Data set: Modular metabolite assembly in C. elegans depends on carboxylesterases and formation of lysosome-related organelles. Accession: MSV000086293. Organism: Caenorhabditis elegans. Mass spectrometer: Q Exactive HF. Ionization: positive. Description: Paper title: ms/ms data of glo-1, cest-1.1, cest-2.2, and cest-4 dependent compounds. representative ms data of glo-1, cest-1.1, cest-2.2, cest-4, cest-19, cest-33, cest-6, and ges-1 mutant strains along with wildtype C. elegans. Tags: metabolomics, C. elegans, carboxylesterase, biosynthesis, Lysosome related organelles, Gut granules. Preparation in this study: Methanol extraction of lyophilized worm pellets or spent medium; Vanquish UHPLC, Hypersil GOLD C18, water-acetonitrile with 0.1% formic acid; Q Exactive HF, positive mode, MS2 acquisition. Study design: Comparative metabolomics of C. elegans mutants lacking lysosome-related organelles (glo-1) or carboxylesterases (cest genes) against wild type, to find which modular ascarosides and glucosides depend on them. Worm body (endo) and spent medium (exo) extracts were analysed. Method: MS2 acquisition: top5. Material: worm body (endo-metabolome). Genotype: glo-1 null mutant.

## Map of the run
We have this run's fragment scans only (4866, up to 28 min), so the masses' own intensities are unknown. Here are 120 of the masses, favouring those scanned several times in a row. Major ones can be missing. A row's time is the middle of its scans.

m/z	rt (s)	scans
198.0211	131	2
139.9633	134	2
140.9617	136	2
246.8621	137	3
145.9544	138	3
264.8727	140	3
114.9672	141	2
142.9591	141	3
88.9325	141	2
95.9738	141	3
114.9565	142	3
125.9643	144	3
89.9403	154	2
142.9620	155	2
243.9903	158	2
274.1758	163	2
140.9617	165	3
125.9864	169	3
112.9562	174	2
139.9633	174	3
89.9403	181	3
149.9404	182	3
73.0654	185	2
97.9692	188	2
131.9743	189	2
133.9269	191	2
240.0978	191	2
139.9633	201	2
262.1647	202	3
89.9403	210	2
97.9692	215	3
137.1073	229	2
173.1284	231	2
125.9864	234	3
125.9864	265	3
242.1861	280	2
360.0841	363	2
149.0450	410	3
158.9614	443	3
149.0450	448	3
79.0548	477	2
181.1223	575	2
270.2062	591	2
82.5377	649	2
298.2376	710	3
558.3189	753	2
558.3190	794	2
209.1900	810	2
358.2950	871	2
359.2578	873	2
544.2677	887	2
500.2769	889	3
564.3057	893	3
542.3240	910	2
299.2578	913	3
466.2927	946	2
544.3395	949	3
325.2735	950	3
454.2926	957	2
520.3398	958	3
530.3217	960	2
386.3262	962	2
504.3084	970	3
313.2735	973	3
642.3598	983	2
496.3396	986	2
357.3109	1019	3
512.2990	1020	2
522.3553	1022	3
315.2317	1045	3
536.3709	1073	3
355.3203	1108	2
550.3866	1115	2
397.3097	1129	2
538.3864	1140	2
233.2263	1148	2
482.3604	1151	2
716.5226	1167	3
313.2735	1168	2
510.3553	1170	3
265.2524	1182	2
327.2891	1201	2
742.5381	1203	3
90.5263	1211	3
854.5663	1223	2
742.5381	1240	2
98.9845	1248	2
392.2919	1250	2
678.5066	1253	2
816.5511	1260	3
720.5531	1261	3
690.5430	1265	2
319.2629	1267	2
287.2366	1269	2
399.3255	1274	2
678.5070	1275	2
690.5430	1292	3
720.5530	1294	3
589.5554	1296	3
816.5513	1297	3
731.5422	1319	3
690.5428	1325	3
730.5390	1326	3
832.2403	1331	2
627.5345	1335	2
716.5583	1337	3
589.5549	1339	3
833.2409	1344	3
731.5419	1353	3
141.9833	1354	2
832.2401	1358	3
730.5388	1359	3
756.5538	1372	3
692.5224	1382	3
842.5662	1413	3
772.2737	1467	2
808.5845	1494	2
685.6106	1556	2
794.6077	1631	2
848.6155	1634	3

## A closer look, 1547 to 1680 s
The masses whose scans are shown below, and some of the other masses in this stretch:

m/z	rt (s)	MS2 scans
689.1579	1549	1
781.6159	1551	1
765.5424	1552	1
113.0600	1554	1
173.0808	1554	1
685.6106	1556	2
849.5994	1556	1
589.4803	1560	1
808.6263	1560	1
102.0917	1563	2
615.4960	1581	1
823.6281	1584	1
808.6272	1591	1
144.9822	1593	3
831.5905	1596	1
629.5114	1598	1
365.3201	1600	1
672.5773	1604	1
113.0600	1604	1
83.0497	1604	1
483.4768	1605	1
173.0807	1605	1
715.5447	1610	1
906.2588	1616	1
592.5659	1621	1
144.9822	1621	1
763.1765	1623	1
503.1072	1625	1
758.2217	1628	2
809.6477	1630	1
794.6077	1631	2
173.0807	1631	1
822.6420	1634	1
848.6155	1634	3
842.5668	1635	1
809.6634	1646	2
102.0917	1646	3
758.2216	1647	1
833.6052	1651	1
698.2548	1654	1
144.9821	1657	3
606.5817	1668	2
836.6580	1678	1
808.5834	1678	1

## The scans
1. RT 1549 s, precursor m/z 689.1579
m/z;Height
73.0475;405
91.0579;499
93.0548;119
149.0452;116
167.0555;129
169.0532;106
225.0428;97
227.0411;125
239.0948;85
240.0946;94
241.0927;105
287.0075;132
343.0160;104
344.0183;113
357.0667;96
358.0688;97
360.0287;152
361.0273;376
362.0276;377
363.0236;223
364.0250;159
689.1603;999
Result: By mass alone: 149.0452 C5H9O5+, 93.0548 C3H9O3+.

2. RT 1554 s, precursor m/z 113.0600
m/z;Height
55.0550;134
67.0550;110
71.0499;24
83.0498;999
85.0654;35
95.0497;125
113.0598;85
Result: Ion formula C6H9O2+; adduct and structure open.
Annotated peaks: 113.0598 C6H9O2+ precursor; 95.0497 C6H7O+ (loss of H2O); 83.0498 C5H7O+ (loss of CH2O); 67.0550 C5H7+ (loss of CH2O2); 55.0550 C4H7+ (loss of C2H2O2)

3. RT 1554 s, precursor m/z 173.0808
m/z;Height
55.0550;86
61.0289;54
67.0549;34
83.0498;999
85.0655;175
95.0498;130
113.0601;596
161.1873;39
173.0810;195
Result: Ion formula C8H13O4+; adduct and structure open.
Annotated peaks: 173.0810 C8H13O4+ precursor; 113.0601 C6H9O2+ (loss of C2H4O2); 95.0498 C6H7O+ (loss of C2H6O3); 85.0655 C5H9O+ (loss of C3H4O3); 83.0498 C5H7O+ (loss of C3H6O3); 61.0289 C2H5O2+ (loss of C6H8O2); 55.0550 C4H7+ (loss of C4H6O4)

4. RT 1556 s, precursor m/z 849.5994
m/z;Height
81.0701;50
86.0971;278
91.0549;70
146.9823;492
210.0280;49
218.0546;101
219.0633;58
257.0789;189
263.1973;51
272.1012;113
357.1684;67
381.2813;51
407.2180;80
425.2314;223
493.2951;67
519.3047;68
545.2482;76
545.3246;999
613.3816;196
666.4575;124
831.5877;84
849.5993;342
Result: By mass alone: 91.0549 C7H7+, 86.0971 C5H12N+. Possible markers: 86.0971 (leucine or isoleucine immonium).

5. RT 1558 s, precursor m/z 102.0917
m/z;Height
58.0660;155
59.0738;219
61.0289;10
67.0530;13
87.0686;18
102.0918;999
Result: Ion formula C5H12NO+; adduct and structure open.
Annotated peaks: 102.0918 C5H12NO+ precursor; 58.0660 C3H8N+ (loss of C2H4O)

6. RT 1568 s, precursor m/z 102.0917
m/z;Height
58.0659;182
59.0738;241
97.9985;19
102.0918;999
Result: Best ion formula, uncertain: C5H12NO+.
Annotated peaks: 102.0918 C5H12NO+ precursor; 58.0659 C3H8N+ (loss of C2H4O)

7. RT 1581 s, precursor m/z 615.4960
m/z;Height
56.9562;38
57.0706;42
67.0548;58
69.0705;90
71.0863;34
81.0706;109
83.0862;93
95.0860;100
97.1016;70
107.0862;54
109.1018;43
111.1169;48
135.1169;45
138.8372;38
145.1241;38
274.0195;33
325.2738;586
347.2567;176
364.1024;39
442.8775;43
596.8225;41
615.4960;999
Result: By mass alone: 135.1169 C10H15+, 111.1169 C8H15+, 109.1018 C8H13+, 107.0862 C8H11+, 97.1016 C7H13+, 95.0860 C7H11+, 83.0862 C6H11+, 81.0706 C6H9+, 71.0863 C5H11+, 69.0705 C5H9+, 67.0548 C5H7+, 57.0706 C4H9+.

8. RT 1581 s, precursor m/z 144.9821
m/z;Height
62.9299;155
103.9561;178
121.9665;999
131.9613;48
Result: Reads as inorganic or metal-containing ion.

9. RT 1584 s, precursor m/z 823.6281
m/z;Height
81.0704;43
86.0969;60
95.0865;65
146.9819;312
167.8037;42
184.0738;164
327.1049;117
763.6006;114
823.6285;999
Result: By mass alone: 86.0969 C5H12N+, 81.0704 C6H9+.

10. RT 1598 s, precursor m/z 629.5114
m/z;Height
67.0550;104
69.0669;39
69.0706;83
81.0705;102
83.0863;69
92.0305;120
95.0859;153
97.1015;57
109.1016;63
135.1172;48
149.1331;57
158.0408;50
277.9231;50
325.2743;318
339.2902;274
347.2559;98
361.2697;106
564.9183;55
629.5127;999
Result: C38H70NaO5+; most likely C38H70O5 as [M+Na]+. No structure assigned. Likely class: Glycerolipids.
Annotated peaks: 629.5127 C38H70NaO5+ precursor; 347.2559 C20H36NaO3+; 339.2902 C21H39O3+; 325.2743 C20H37O3+; 149.1331 C11H17+; 135.1172 C10H15+; 109.1016 C8H13+; 97.1015 C7H13+; 95.0859 C7H11+; 83.0863 C6H11+; 81.0705 C6H9+; 69.0706 C5H9+; 67.0550 C5H7+

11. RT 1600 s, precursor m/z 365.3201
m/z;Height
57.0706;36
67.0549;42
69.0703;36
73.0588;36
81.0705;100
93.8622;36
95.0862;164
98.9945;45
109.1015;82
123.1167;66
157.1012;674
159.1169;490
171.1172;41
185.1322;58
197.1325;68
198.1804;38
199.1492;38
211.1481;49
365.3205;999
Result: Best ion formula, uncertain: C27H41+.
Annotated peaks: 365.3205 C27H41+ precursor; 211.1481 C16H19+ (loss of C11H22); 199.1492 C15H19+ (loss of C12H22); 197.1325 C15H17+ (loss of C12H24); 171.1172 C13H15+ (loss of C14H26); 159.1169 C12H15+; 157.1012 C12H13+; 123.1167 C9H15+; 109.1015 C8H13+; 95.0862 C7H11+; 81.0705 C6H9+; 69.0703 C5H9+; 67.0549 C5H7+; 57.0706 C4H9+

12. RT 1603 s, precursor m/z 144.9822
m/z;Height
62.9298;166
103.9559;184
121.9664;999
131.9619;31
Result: Reads as inorganic or metal-containing ion.

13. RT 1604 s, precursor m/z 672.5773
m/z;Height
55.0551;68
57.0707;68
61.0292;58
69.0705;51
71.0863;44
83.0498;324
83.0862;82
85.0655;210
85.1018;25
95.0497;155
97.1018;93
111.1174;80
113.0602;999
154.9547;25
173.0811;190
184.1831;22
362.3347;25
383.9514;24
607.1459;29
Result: Best ion formula, uncertain: C39H78NO7+.
Annotated peaks: 173.0811 C8H13O4+; 113.0602 C6H9O2+; 111.1174 C8H15+; 97.1018 C7H13+; 95.0497 C6H7O+; 85.0655 C5H9O+; 83.0862 C6H11+; 83.0498 C5H7O+; 71.0863 C5H11+; 69.0705 C5H9+; 61.0292 C2H5O2+; 57.0707 C4H9+; 55.0551 C4H7+

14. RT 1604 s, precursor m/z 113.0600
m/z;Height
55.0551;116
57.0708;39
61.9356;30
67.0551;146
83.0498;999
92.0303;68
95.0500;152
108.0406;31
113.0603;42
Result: Ion formula C6H9O2+; adduct and structure open.
Annotated peaks: 113.0603 C6H9O2+ precursor; 95.0500 C6H7O+ (loss of H2O); 83.0498 C5H7O+ (loss of CH2O); 67.0551 C5H7+ (loss of CH2O2); 55.0551 C4H7+ (loss of C2H2O2)

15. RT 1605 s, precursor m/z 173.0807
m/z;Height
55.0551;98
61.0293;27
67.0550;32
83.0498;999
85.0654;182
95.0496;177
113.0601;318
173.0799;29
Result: Ion formula C8H13O4+; adduct and structure open.
Annotated peaks: 173.0799 C8H13O4+ precursor; 113.0601 C6H9O2+ (loss of C2H4O2); 95.0496 C6H7O+ (loss of C2H6O3); 85.0654 C5H9O+ (loss of C3H4O3); 83.0498 C5H7O+ (loss of C3H6O3); 55.0551 C4H7+ (loss of C4H6O4)

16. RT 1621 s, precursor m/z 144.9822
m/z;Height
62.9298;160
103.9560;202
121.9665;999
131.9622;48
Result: Reads as inorganic or metal-containing ion.

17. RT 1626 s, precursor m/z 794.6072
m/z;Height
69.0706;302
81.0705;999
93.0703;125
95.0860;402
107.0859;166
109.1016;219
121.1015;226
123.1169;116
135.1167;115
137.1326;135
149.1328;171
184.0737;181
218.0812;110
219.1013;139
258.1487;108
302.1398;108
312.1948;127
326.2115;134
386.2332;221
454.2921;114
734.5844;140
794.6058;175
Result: By mass alone: 149.1328 C11H17+, 137.1326 C10H17+, 123.1169 C9H15+, 121.1015 C9H13+, 109.1016 C8H13+, 107.0859 C8H11+, 95.0860 C7H11+, 93.0703 C7H9+, 81.0705 C6H9+, 69.0706 C5H9+.

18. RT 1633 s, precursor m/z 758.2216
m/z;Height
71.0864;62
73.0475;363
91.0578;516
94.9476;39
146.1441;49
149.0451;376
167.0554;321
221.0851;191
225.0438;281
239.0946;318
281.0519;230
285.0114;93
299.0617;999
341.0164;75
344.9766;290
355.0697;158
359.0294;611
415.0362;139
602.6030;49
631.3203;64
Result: By mass alone: 149.0451 C5H9O5+, 71.0864 C5H11+.

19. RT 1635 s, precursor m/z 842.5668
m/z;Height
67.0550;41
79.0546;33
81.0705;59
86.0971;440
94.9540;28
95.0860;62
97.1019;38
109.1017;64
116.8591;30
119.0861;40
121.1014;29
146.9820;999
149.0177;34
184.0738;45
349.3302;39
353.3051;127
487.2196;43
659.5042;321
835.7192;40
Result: Best ion formula, uncertain: C47H82NNaO8P+.
Annotated peaks: 353.3051 C20H42NaO3+; 146.9820 C2H5NaO4P+; 109.1017 C8H13+; 95.0860 C7H11+; 86.0971 C5H12N+; 81.0705 C6H9+; 67.0550 C5H7+

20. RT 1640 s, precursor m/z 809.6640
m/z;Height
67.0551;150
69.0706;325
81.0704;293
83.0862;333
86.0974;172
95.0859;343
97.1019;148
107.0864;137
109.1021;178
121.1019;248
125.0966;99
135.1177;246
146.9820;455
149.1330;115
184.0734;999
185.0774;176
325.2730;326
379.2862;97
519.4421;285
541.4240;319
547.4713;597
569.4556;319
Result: By mass alone: 149.1330 C11H17+, 135.1177 C10H15+, 125.0966 C8H13O+, 121.1019 C9H13+, 109.1021 C8H13+, 107.0864 C8H11+, 97.1019 C7H13+, 95.0859 C7H11+, 83.0862 C6H11+, 81.0704 C6H9+, 69.0706 C5H9+.

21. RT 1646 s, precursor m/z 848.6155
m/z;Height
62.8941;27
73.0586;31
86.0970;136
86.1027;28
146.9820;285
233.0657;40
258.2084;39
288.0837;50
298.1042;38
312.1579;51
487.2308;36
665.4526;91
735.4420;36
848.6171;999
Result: Best ion formula, uncertain: C49H87NO8P+. A better scan would help confirm this.

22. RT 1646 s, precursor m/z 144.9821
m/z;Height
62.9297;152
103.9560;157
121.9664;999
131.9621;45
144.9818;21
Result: Reads as inorganic or metal-containing ion.

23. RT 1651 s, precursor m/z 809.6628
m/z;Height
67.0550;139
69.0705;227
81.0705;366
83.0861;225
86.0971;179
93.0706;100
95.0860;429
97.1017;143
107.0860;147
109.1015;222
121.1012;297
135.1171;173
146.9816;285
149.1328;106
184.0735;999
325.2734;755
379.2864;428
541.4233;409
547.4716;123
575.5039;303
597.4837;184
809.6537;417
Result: By mass alone: 149.1328 C11H17+, 135.1171 C10H15+, 121.1012 C9H13+, 109.1015 C8H13+, 107.0860 C8H11+, 97.1017 C7H13+, 95.0860 C7H11+, 93.0706 C7H9+, 86.0971 C5H12N+, 83.0861 C6H11+, 81.0705 C6H9+, 69.0705 C5H9+, 67.0550 C5H7+.

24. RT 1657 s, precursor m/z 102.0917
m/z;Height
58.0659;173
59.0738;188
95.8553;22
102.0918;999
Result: Best ion formula, uncertain: C5H12NO+.
Annotated peaks: 102.0918 C5H12NO+ precursor; 58.0659 C3H8N+ (loss of C2H4O)

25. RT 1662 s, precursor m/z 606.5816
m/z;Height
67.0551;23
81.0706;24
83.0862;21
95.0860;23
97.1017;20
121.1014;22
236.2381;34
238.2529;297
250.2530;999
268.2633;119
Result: Lipid Cer 39:2;O2 (C39H75NO3, [M+H]+); chains and positions are not fixed.
Annotated peaks: 250.2530 C17H32N+

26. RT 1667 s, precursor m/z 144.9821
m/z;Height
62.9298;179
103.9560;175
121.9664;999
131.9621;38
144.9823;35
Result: Reads as inorganic or metal-containing ion.

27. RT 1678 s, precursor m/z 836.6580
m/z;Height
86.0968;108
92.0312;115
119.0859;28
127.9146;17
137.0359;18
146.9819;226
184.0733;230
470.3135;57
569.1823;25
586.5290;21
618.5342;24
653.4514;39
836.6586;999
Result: By mass alone: 119.0859 C9H11+, 86.0968 C5H12N+.

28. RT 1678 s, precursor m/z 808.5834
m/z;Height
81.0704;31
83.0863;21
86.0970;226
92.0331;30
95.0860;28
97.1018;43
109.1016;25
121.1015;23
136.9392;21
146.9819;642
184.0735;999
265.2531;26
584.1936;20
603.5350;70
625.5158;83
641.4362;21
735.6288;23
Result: Level 4: C44H84NO8P | [M+Na]+.
Annotated peaks: 603.5350 C37H72NaO4+; 146.9819 C2H5NaO4P+; 97.1018 C7H13+; 86.0970 C5H12N+

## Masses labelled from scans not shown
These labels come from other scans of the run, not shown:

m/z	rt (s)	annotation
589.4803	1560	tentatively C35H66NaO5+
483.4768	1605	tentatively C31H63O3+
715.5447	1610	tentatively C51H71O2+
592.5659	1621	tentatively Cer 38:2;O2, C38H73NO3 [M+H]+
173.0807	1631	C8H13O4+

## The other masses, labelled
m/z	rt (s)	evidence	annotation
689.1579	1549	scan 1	unassigned
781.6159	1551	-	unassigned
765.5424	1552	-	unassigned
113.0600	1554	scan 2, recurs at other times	C6H9O2+ (perhaps background, or a peak's tail)
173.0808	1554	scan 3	C8H13O4+
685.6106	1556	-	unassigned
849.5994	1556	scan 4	unassigned
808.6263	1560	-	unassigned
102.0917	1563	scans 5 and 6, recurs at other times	C5H12NO+ (perhaps background, or a peak's tail)
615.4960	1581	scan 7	unassigned
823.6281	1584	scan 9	unassigned
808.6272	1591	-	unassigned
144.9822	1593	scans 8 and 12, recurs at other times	probably an inorganic or metal-containing ion (perhaps background, or a peak's tail)
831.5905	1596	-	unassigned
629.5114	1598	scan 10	probably C38H70O5 [M+Na]+
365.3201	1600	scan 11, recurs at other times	tentatively C27H41+ (perhaps background, or a peak's tail)
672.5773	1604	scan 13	tentatively C39H78NO7+
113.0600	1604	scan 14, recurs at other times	C6H9O2+ (perhaps background, or a peak's tail)
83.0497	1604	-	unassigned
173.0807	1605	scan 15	C8H13O4+
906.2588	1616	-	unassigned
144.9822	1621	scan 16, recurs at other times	probably an inorganic or metal-containing ion (perhaps background, or a peak's tail)
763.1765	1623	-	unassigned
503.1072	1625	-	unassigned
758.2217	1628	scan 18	unassigned
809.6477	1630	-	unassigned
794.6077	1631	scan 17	unassigned
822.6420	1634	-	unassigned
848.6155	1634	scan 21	tentatively C49H87NO8P+
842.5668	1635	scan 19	tentatively C47H82NNaO8P+
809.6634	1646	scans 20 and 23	unassigned
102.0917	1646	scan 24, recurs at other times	tentatively C5H12NO+ (perhaps background, or a peak's tail)
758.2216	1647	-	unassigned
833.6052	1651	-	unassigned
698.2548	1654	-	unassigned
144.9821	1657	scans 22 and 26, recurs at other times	probably an inorganic or metal-containing ion (perhaps background, or a peak's tail)
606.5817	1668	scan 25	Cer 39:2;O2, C39H75NO3 [M+H]+
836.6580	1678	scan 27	unassigned
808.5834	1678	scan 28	probably C44H84NO8P [M+Na]+